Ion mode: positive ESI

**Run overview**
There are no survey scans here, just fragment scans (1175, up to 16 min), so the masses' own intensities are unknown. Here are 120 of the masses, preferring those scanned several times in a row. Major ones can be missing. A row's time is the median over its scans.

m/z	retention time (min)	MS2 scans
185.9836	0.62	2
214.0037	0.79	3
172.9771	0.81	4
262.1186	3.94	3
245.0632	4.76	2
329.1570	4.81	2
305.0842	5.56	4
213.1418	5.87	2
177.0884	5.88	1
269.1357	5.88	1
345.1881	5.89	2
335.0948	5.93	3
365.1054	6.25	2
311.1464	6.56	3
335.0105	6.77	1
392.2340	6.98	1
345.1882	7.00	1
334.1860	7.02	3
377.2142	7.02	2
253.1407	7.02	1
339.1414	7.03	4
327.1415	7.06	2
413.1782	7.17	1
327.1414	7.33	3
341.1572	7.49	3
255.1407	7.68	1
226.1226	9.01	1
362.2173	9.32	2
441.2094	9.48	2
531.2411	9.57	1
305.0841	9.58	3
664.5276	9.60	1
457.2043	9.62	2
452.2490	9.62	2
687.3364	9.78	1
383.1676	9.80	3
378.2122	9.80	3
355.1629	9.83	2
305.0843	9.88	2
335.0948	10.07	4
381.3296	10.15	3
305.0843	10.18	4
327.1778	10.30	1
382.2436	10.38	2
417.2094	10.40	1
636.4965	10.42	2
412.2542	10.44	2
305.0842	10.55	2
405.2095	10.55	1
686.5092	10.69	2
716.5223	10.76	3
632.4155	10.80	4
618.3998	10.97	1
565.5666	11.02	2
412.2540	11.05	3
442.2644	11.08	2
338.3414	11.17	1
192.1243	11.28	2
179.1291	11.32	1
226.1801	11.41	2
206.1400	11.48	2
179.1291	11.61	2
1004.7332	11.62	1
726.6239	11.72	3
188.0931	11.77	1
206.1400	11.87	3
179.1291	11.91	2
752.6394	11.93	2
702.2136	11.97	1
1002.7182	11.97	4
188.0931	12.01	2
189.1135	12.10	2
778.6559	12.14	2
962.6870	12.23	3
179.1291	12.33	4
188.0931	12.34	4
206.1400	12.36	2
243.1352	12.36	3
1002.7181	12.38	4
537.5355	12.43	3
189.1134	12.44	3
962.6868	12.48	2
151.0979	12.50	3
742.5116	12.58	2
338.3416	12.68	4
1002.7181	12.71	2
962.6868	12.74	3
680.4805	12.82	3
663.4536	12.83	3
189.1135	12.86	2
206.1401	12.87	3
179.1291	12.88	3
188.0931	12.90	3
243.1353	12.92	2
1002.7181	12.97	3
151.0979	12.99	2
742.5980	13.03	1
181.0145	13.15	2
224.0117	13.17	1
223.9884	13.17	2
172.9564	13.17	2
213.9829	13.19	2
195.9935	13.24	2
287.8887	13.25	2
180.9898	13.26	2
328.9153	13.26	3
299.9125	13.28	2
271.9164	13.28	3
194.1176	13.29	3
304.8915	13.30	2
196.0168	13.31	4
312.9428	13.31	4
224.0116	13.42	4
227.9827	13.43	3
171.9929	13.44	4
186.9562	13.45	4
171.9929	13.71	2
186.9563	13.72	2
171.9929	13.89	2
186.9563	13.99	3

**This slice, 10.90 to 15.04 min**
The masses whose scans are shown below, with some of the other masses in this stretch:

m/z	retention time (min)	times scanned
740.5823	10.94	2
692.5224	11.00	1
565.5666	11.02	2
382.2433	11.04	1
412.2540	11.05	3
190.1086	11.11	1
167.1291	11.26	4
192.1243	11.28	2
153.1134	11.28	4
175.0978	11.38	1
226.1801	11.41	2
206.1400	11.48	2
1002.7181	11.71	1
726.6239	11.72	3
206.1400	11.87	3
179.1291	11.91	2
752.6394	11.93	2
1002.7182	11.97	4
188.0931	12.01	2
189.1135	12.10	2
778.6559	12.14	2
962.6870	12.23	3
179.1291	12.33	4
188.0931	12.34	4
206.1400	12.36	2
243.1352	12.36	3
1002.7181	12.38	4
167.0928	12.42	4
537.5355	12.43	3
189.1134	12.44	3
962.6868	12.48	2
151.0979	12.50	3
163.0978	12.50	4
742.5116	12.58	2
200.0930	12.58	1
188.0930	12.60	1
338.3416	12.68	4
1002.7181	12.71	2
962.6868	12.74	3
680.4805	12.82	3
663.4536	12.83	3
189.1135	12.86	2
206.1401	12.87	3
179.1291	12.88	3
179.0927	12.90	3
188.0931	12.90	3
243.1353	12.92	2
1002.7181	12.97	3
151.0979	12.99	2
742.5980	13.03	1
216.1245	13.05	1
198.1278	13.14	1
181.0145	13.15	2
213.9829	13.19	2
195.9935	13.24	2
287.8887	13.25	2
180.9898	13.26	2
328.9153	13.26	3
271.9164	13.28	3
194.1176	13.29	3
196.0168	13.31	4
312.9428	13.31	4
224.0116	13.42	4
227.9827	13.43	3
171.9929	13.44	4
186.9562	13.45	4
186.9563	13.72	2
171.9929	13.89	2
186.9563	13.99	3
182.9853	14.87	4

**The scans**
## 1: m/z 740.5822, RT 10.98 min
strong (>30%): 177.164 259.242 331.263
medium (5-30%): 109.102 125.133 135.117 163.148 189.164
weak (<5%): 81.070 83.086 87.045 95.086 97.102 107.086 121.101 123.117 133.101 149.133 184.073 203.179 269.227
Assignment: Likely formula C46H74O6 ([M+NH4]+, ion C46H78NO6+). Estimated probability 0.82.
Fragment ions:
  259.242 C19H31+
  203.179 C15H23+
  189.164 C14H21+
  177.164 C13H21+
  163.148 C12H19+
  149.133 C11H17+
  135.117 C10H15+
  125.133 C9H17+
  109.102 C8H13+
Ranked candidates for C46H74O6 [M+NH4]+:
  CC(C)C1CCC2C(=CCC3C(C)(C(=O)OCCOCCOCCOC(=O)C4(C)CCCC5(C)C6CCC(C(C)C)CC6=CCC45)CCCC23C)C1 (in silico), p=11%
  none of these, p=89%

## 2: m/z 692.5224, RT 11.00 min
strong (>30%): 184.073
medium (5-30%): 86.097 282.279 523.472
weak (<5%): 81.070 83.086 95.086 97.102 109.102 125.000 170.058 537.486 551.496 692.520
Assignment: PC 29:0, C37H74NO8P, [M+H]+; phosphatidylcholine by its class-specific fragments.
Fragment ions:
  692.520 C37H75NO8P+ (precursor)
  523.472 C33H63O4+ (loss of C4H12NO4P)
  184.073 C5H15NO4P+
  170.058 C4H13NO4P+
  125.000 C2H6O4P+
  86.097 C5H12N+

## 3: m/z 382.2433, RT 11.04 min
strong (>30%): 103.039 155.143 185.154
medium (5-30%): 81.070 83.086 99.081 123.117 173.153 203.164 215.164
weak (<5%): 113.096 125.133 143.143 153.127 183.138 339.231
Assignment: Likely formula C17H32O8 ([M+NH4]+, ion C17H36NO8+). Estimated probability 0.96.
Fragment ions:
  203.164 C11H23O3+ (loss of C6H13NO5)
  185.154 C11H21O2+ (loss of C6H15NO6)
  173.153 C10H21O2+
  155.143 C10H19O+
  123.117 C9H15+
  103.039 C4H7O3+
  99.081 C6H11O+
  83.086 C6H11+
  81.070 C6H9+

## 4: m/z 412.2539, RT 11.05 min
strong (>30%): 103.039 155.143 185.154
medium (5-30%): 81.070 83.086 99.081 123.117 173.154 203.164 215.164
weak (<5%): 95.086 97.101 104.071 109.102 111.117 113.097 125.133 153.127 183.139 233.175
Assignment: Likely formula C18H34O9 ([M+NH4]+, ion C18H38NO9+). Estimated probability 0.96.
Fragment ions:
  215.164 C12H23O3+ (loss of C6H15NO6)
  203.164 C11H23O3+
  185.154 C11H21O2+
  173.154 C10H21O2+
  155.143 C10H19O+
  125.133 C9H17+
  123.117 C9H15+
  103.039 C4H7O3+
  99.081 C6H11O+
  83.086 C6H11+
  81.070 C6H9+

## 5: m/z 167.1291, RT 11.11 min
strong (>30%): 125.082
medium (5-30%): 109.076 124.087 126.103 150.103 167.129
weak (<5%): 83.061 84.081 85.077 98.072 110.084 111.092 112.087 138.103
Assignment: Likely formula C8H14N4 ([M+H]+, ion C8H15N4+). Estimated probability 0.89.
Fragment ions:
  167.129 C8H15N4+ (precursor)
  150.103 C8H12N3+ (loss of NH3)
  126.103 C6H12N3+ (loss of C2H3N)
  125.082 C5H9N4+ (loss of C3H6)
  124.087 C6H10N3+ (loss of C2H5N)
  109.076 C6H9N2+ (loss of C2H6N2)

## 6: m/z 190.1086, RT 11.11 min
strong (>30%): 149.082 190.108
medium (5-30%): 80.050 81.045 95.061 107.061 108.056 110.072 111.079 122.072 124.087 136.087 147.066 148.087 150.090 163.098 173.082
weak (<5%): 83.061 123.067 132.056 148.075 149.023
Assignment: Ion formula C9H12N5+; adduct and structure open. Estimated probability 0.99.
Fragment ions:
  190.108 C9H12N5+ (precursor)
  173.082 C9H9N4+ (loss of NH3)
  163.098 C8H11N4+ (loss of HCN)
  150.090 C7H10N4+•
  149.082 C7H9N4+ (loss of C2H3N)
  148.087 C8H10N3+ (loss of CH2N2)
  147.066 C7H7N4+ (loss of C2H5N)
  136.087 C7H10N3+ (loss of C2H2N2)
  132.056 C7H6N3+ (loss of C2H6N2)
  124.087 C6H10N3+ (loss of C3H2N2)
  122.072 C6H8N3+ (loss of C3H4N2)
  110.072 C5H8N3+ (loss of C4H4N2)
  108.056 C5H6N3+ (loss of C4H6N2)
  107.061 C6H7N2+ (loss of C3H5N3)
  95.061 C5H7N2+ (loss of C4H5N3)
  81.045 C4H5N2+ (loss of C5H7N3)
  80.050 C5H6N+ (loss of C4H6N4)

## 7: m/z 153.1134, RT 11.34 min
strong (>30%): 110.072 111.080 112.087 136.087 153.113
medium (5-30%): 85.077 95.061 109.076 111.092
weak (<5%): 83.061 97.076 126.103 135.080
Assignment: Ion formula C7H13N4+; adduct and structure open. Estimated probability 1.00.
Fragment ions:
  153.113 C7H13N4+ (precursor)
  136.087 C7H10N3+ (loss of NH3)
  126.103 C6H12N3+ (loss of HCN)
  112.087 C5H10N3+ (loss of C2H3N)
  111.092 C6H11N2+ (loss of CH2N2)
  110.072 C5H8N3+ (loss of C2H5N)
  109.076 C6H9N2+ (loss of CH4N2)
  95.061 C5H7N2+ (loss of C2H6N2)
  85.077 C4H9N2+ (loss of C3H4N2)

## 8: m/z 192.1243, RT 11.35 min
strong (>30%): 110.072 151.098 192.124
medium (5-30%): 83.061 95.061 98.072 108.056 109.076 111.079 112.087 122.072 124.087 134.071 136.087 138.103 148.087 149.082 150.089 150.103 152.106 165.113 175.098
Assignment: Ion formula C9H14N5+; adduct and structure open. Estimated probability 0.98.
Fragment ions:
  192.124 C9H14N5+ (precursor)
  175.098 C9H11N4+ (loss of NH3)
  165.113 C8H13N4+ (loss of HCN)
  152.106 C7H12N4+•
  151.098 C7H11N4+ (loss of C2H3N)
  150.103 C8H12N3+ (loss of CH2N2)
  149.082 C7H9N4+ (loss of C2H5N)
  148.087 C8H10N3+ (loss of CH4N2)
  138.103 C7H12N3+ (loss of C2H2N2)
  136.087 C7H10N3+ (loss of C2H4N2)
  134.071 C7H8N3+ (loss of C2H6N2)
  124.087 C6H10N3+ (loss of C3H4N2)
  122.072 C6H8N3+ (loss of C3H6N2)
  112.087 C5H10N3+ (loss of C4H4N2)
  110.072 C5H8N3+ (loss of C4H6N2)
  109.076 C6H9N2+ (loss of C3H5N3)
  108.056 C5H6N3+ (loss of C4H8N2)
  98.072 C4H8N3+ (loss of C5H6N2)
  95.061 C5H7N2+ (loss of C4H7N3)
  83.061 C4H7N2+ (loss of C5H7N3)

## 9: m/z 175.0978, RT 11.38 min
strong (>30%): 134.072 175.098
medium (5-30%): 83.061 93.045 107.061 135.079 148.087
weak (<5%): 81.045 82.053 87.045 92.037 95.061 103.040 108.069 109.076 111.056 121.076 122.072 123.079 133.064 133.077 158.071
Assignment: Ion formula C9H11N4+; adduct and structure open. Estimated probability 0.97.
Fragment ions:
  175.098 C9H11N4+ (precursor)
  158.071 C9H8N3+ (loss of NH3)
  148.087 C8H10N3+ (loss of HCN)
  135.079 C7H9N3+•
  134.072 C7H8N3+ (loss of C2H3N)
  122.072 C6H8N3+ (loss of C3H3N)
  109.076 C6H9N2+ (loss of C3H2N2)
  107.061 C6H7N2+ (loss of C3H4N2)
  95.061 C5H7N2+ (loss of C4H4N2)
  93.045 C5H5N2+ (loss of C4H6N2)
  83.061 C4H7N2+ (loss of C5H4N2)
  81.045 C4H5N2+ (loss of C5H6N2)

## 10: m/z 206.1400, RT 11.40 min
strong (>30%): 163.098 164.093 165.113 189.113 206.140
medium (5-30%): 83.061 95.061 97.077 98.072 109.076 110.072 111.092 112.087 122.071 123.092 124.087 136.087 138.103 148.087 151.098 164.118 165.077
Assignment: Ion formula C10H16N5+; adduct and structure open. Estimated probability 0.97.
Fragment ions:
  206.140 C10H16N5+ (precursor)
  189.113 C10H13N4+ (loss of NH3)
  165.113 C8H13N4+ (loss of C2H3N)
  164.093 C7H10N5+ (loss of C3H6)
  163.098 C8H11N4+ (loss of C2H5N)
  151.098 C7H11N4+ (loss of C3H5N)
  148.087 C8H10N3+ (loss of C2H6N2)
  138.103 C7H12N3+ (loss of C3H4N2)
  136.087 C7H10N3+ (loss of C3H6N2)
  124.087 C6H10N3+ (loss of C4H6N2)
  123.092 C7H11N2+ (loss of C3H5N3)
  122.071 C6H8N3+ (loss of C4H8N2)
  112.087 C5H10N3+ (loss of C5H6N2)
  111.092 C6H11N2+ (loss of C4H5N3)
  110.072 C5H8N3+ (loss of C5H8N2)
  109.076 C6H9N2+ (loss of C4H7N3)
  98.072 C4H8N3+ (loss of C6H8N2)
  97.077 C5H9N2+ (loss of C5H7N3)
  95.061 C5H7N2+ (loss of C5H9N3)
  83.061 C4H7N2+ (loss of C6H9N3)

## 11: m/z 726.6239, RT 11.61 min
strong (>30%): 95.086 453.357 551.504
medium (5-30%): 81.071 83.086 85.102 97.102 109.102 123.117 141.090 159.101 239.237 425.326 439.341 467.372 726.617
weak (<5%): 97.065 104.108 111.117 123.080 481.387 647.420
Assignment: Ion formula C43H84NO7+; adduct and structure open. Estimated probability 0.98. Likely class: Glycerolipids.
Fragment ions:
  551.504 C35H67O4+ (loss of C8H17NO3)
  239.237 C16H31O+
  159.101 C8H15O3+
  123.117 C9H15+
  123.080 C8H11O+
  111.117 C8H15+
  109.102 C8H13+
  97.102 C7H13+
  95.086 C7H11+
  85.102 C6H13+
  83.086 C6H11+
  81.071 C6H9+

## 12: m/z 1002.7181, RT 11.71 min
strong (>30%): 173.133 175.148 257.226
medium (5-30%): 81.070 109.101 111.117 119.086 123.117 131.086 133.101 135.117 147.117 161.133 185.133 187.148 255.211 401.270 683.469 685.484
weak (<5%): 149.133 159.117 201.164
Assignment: Tentative composition C65H96NO7+. Estimated probability 0.56.
Fragment ions:
  685.484 C45H65O5+
  683.469 C45H63O5+
  401.270 C25H37O4+
  257.226 C19H29+
  255.211 C19H27+
  201.164 C15H21+
  187.148 C14H19+
  185.133 C14H17+
  175.148 C13H19+
  173.133 C13H17+
  161.133 C12H17+
  147.117 C11H15+
  135.117 C10H15+
  133.101 C10H13+
  131.086 C10H11+
  123.117 C9H15+
  119.086 C9H11+
  111.117 C8H15+
  109.101 C8H13+
  81.070 C6H9+

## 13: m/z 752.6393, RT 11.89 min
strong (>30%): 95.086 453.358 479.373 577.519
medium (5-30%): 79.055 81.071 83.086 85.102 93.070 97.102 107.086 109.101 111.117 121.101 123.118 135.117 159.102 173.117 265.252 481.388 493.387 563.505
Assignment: Tentative composition C45H86NO7+.
Fragment ions:
  577.519 C37H69O4+ (loss of C8H17NO3)
  563.505 C36H67O4+ (loss of C9H19NO3)
  479.373 C29H51O5+
  453.358 C27H49O5+
  173.117 C9H17O3+
  159.102 C8H15O3+
  135.117 C10H15+
  123.118 C9H15+
  121.101 C9H13+
  111.117 C8H15+
  109.101 C8H13+
  107.086 C8H11+
  97.102 C7H13+
  95.086 C7H11+
  93.070 C7H9+
  85.102 C6H13+
  83.086 C6H11+
  81.071 C6H9+
  79.055 C6H7+

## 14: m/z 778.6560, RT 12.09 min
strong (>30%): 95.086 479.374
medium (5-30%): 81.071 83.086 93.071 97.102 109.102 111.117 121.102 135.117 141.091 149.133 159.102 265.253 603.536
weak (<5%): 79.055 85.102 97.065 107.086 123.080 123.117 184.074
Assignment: Tentative composition C47H88NO7+.
Fragment ions:
  603.536 C39H71O4+ (loss of C8H17NO3)
  479.374 C29H51O5+
  265.253 C18H33O+
  159.102 C8H15O3+
  149.133 C11H17+
  141.091 C8H13O2+
  135.117 C10H15+
  123.117 C9H15+
  121.102 C9H13+
  111.117 C8H15+
  109.102 C8H13+
  107.086 C8H11+
  97.102 C7H13+
  95.086 C7H11+
  93.071 C7H9+
  83.086 C6H11+
  81.071 C6H9+
  79.055 C6H7+

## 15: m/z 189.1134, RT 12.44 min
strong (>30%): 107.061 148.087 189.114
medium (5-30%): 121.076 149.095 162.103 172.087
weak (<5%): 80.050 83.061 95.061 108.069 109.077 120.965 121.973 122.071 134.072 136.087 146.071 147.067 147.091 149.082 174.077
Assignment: Ion formula C10H13N4+; adduct and structure open. Estimated probability 0.99.
Fragment ions:
  189.114 C10H13N4+ (precursor)
  172.087 C10H10N3+ (loss of NH3)
  162.103 C9H12N3+ (loss of HCN)
  148.087 C8H10N3+ (loss of C2H3N)
  147.067 C7H7N4+ (loss of C3H6)
  121.076 C7H9N2+ (loss of C3H4N2)
  107.061 C6H7N2+ (loss of C4H6N2)

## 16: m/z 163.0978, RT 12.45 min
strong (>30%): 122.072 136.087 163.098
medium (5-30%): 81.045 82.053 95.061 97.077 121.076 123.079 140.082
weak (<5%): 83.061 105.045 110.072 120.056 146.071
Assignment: Ion formula C8H11N4+; adduct and structure open. Estimated probability 1.00.
Fragment ions:
  163.098 C8H11N4+ (precursor)
  146.071 C8H8N3+ (loss of NH3)
  136.087 C7H10N3+ (loss of HCN)
  123.079 C6H9N3+•
  122.072 C6H8N3+ (loss of C2H3N)
  121.076 C7H9N2+ (loss of CH2N2)
  97.077 C5H9N2+ (loss of C3H2N2)
  95.061 C5H7N2+ (loss of C3H4N2)
  81.045 C4H5N2+ (loss of C4H6N2)

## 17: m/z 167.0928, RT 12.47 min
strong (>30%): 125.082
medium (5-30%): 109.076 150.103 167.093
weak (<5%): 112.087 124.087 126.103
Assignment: Likely formula C7H10N4O ([M+H]+, ion C7H11N4O+). Estimated probability 0.94. Likely class: Organonitrogen compounds.
Fragment ions:
  167.093 C7H11N4O+ (precursor)
  125.082 C5H9N4+ (loss of C2H2O)
  109.076 C6H9N2+ (loss of CH2N2O)
Ranked candidates for C7H10N4O [M+H]+:
  CC(=O)Nc1nc(C)nc(C)n1 (in silico), p=6%
  CC(=O)Nc1nnc(C)c(C)n1 (in silico), p=5%
  N-[6-(methylamino)pyrimidin-4-yl]acetamide, CNc1cc(NC(C)=O)ncn1, p=4%
  none of these, p=85%

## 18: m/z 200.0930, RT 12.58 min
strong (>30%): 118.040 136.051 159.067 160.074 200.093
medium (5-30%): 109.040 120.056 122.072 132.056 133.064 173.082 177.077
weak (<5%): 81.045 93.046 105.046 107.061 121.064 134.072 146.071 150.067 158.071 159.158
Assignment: Ion formula C10H10N5+; adduct and structure open. Estimated probability 0.93.
Fragment ions:
  200.093 C10H10N5+ (precursor)
  173.082 C9H9N4+ (loss of HCN)
  160.074 C8H8N4+•
  159.067 C8H7N4+ (loss of C2H3N)
  158.071 C9H8N3+ (loss of CH2N2)
  146.071 C8H8N3+ (loss of C2H2N2)
  133.064 C7H7N3+•
  132.056 C7H6N3+ (loss of C3H4N2)
  122.072 C6H8N3+ (loss of C4H2N2)
  120.056 C6H6N3+ (loss of C4H4N2)
  118.040 C6H4N3+ (loss of C4H6N2)
  81.045 C4H5N2+ (loss of C6H5N3)

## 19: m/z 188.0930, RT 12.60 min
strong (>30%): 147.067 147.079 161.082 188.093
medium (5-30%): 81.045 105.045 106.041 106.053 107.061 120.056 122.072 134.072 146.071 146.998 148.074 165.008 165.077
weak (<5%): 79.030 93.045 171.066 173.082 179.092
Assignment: Ion formula C9H10N5+; adduct and structure open. Estimated probability 0.98.
Fragment ions:
  188.093 C9H10N5+ (precursor)
  161.082 C8H9N4+ (loss of HCN)
  148.074 C7H8N4+•
  147.079 C8H9N3+•
  147.067 C7H7N4+ (loss of C2H3N)
  146.071 C8H8N3+ (loss of CH2N2)
  134.072 C7H8N3+ (loss of C2H2N2)
  122.072 C6H8N3+ (loss of C3H2N2)
  120.056 C6H6N3+ (loss of C3H4N2)
  107.061 C6H7N2+ (loss of C3H3N3)
  106.053 C6H6N2+•
  106.041 C5H4N3+ (loss of C4H6N2)
  105.045 C6H5N2+ (loss of C3H5N3)
  93.045 C5H5N2+ (loss of C4H5N3)
  81.045 C4H5N2+ (loss of C5H5N3)
  79.030 C4H3N2+ (loss of C5H7N3)

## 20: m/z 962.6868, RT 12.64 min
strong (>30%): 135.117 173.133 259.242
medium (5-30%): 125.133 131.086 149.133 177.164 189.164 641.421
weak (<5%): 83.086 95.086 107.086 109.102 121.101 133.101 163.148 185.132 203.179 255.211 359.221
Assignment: Tentative composition C62H92NO7+. Estimated probability 0.51.
Fragment ions:
  641.421 C42H57O5+
  259.242 C19H31+
  255.211 C19H27+
  189.164 C14H21+
  177.164 C13H21+
  173.133 C13H17+
  149.133 C11H17+
  135.117 C10H15+
  131.086 C10H11+
  125.133 C9H17+

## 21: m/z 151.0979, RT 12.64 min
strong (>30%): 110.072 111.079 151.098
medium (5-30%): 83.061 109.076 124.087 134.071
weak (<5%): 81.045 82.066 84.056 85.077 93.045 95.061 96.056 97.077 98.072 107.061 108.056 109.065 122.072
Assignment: Ion formula C7H11N4+; adduct and structure open. Estimated probability 0.99.
Fragment ions:
  151.098 C7H11N4+ (precursor)
  134.071 C7H8N3+ (loss of NH3)
  124.087 C6H10N3+ (loss of HCN)
  110.072 C5H8N3+ (loss of C2H3N)
  109.076 C6H9N2+ (loss of CH2N2)
  93.045 C5H5N2+ (loss of C2H6N2)
  84.056 C3H6N3+ (loss of C4H5N)
  83.061 C4H7N2+ (loss of C3H4N2)
  82.066 C5H8N+ (loss of C2H3N3)
  81.045 C4H5N2+ (loss of C3H6N2)

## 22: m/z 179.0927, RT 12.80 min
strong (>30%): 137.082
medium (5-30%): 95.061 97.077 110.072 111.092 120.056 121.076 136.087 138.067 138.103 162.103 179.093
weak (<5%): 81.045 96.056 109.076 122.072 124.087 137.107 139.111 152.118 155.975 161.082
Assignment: Likely formula C8H10N4O ([M+H]+, ion C8H11N4O+). Estimated probability 0.82.
Fragment ions:
  179.093 C8H11N4O+ (precursor)
  161.082 C8H9N4+ (loss of H2O)
  138.067 C6H8N3O+ (loss of C2H3N)
  137.082 C6H9N4+ (loss of C2H2O)
  136.087 C7H10N3+ (loss of HNCO)
  124.087 C6H10N3+ (loss of C2HNO)
  121.076 C7H9N2+ (loss of CH2N2O)
  120.056 C6H6N3+ (loss of C2H5NO)
  111.092 C6H11N2+ (loss of C2N2O)
  110.072 C5H8N3+ (loss of C3H3NO)
  97.077 C5H9N2+ (loss of C3H2N2O)
  96.056 C4H6N3+ (loss of C4H5NO)
  95.061 C5H7N2+ (loss of C3H4N2O)
  81.045 C4H5N2+ (loss of C4H6N2O)

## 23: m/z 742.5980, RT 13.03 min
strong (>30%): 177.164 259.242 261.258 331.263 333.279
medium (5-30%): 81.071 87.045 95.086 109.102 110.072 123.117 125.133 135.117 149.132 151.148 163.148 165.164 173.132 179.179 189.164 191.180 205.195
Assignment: Likely formula C46H76O6 ([M+NH4]+, ion C46H80NO6+). Estimated probability 0.93.
Fragment ions:
  259.242 C19H31+
  205.195 C15H25+
  191.180 C14H23+
  189.164 C14H21+
  179.179 C13H23+
  177.164 C13H21+
  173.132 C13H17+
  165.164 C12H21+
  163.148 C12H19+
  151.148 C11H19+
  149.132 C11H17+
  135.117 C10H15+
  125.133 C9H17+
  123.117 C9H15+
  109.102 C8H13+
  95.086 C7H11+
  87.045 C4H7O2+
  81.071 C6H9+

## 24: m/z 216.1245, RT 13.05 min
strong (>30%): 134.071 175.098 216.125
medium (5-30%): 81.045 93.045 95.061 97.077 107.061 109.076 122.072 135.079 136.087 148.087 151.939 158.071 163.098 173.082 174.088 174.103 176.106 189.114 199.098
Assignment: Ion formula C11H14N5+; adduct and structure open. Estimated probability 1.00.
Fragment ions:
  216.125 C11H14N5+ (precursor)
  199.098 C11H11N4+ (loss of NH3)
  189.114 C10H13N4+ (loss of HCN)
  176.106 C9H12N4+•
  175.098 C9H11N4+ (loss of C2H3N)
  174.103 C10H12N3+ (loss of CH2N2)
  163.098 C8H11N4+ (loss of C3H3N)
  158.071 C9H8N3+ (loss of C2H6N2)
  148.087 C8H10N3+ (loss of C3H4N2)
  136.087 C7H10N3+ (loss of C4H4N2)
  134.071 C7H8N3+ (loss of C4H6N2)
  122.072 C6H8N3+ (loss of C5H6N2)
  109.076 C6H9N2+ (loss of C5H5N3)
  107.061 C6H7N2+ (loss of C5H7N3)
  97.077 C5H9N2+ (loss of C6H5N3)
  95.061 C5H7N2+ (loss of C6H7N3)
  93.045 C5H5N2+ (loss of C6H9N3)
  81.045 C4H5N2+ (loss of C7H9N3)

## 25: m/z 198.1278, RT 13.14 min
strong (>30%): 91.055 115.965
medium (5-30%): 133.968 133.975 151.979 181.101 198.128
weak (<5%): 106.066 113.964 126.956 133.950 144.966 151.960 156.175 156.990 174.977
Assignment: Ion formula C14H16N+; adduct and structure open. Estimated probability 0.97. Likely class: Benzene and substituted derivatives.
Fragment ions:
  198.128 C14H16N+ (precursor)
  181.101 C14H13+ (loss of NH3)
  91.055 C7H7+ (loss of C7H9N)

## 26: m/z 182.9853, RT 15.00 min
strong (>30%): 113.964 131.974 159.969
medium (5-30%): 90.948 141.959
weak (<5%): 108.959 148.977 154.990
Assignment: Reads as inorganic or metal-containing ion. Estimated probability 0.80.

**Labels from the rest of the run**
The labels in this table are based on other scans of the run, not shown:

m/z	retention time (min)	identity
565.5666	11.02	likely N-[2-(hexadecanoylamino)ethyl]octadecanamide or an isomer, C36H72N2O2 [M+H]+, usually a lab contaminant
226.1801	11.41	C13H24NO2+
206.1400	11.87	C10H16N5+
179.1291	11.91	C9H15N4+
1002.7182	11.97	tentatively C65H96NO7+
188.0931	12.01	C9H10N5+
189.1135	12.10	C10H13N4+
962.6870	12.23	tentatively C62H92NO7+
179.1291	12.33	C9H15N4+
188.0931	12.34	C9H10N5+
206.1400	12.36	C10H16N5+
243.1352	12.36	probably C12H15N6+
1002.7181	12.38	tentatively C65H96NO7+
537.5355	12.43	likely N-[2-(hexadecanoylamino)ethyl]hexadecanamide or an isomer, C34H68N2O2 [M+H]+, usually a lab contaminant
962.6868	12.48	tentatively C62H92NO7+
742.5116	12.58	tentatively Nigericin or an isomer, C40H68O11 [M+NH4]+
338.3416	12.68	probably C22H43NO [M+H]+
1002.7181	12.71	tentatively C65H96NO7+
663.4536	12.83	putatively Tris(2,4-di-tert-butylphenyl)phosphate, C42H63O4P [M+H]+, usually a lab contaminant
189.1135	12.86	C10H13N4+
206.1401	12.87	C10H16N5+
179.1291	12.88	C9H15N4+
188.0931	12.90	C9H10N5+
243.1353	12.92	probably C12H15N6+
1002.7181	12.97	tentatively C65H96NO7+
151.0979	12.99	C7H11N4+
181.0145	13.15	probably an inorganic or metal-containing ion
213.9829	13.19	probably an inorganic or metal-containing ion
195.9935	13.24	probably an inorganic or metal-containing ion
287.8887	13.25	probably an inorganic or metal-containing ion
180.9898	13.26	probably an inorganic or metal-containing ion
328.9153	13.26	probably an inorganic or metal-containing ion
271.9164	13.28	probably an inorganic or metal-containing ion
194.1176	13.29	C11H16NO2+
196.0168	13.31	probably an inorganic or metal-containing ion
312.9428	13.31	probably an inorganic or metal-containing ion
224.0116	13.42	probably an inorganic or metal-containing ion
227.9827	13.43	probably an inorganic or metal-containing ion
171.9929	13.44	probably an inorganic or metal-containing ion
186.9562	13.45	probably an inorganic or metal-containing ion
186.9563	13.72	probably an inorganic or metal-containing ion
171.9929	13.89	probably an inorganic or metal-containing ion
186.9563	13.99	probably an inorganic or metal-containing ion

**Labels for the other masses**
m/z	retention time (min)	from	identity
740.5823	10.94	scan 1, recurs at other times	probably C46H74O6 [M+NH4]+ (perhaps background, or a peak's tail)
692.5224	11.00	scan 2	PC 29:0, C37H74NO8P [M+H]+
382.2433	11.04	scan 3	probably C17H32O8 [M+NH4]+
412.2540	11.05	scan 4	probably C18H34O9 [M+NH4]+
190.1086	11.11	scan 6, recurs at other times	C9H12N5+ (perhaps background, or a peak's tail)
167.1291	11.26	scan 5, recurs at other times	probably C8H14N4 [M+H]+ (perhaps background, or a peak's tail)
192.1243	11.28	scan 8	C9H14N5+
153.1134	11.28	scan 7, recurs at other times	C7H13N4+ (perhaps background, or a peak's tail)
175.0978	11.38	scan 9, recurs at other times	C9H11N4+ (perhaps background, or a peak's tail)
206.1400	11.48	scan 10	C10H16N5+
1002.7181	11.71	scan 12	tentatively C65H96NO7+
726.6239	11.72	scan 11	C43H84NO7+
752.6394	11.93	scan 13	tentatively C45H86NO7+
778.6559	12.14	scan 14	tentatively C47H88NO7+
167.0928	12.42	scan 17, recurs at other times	probably C7H10N4O [M+H]+ (perhaps background, or a peak's tail)
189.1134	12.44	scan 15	C10H13N4+
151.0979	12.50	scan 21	C7H11N4+
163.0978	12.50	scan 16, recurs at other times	C8H11N4+ (perhaps background, or a peak's tail)
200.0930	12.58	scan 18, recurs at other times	C10H10N5+ (perhaps background, or a peak's tail)
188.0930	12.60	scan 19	C9H10N5+
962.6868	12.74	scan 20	tentatively C62H92NO7+
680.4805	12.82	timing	probably [M+NH4]+ of the molecule that gives 663.4536 (putatively Tris(2,4-di-tert-butylphenyl)phosphate), usually a lab contaminant
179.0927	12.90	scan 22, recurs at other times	probably C8H10N4O [M+H]+ (perhaps background, or a peak's tail)
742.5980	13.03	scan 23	probably C46H76O6 [M+NH4]+
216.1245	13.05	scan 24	C11H14N5+
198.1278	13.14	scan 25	C14H16N+
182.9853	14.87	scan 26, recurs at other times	probably an inorganic or metal-containing ion (perhaps background, or a peak's tail)

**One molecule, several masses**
- At 12.83 min, 2 masses probably come from one molecule, putatively Tris(2,4-di-tert-butylphenyl)phosphate (C42H63O4P), usually a lab contaminant: 663.4536 [M+H]+ and 680.4805 [M+NH4]+.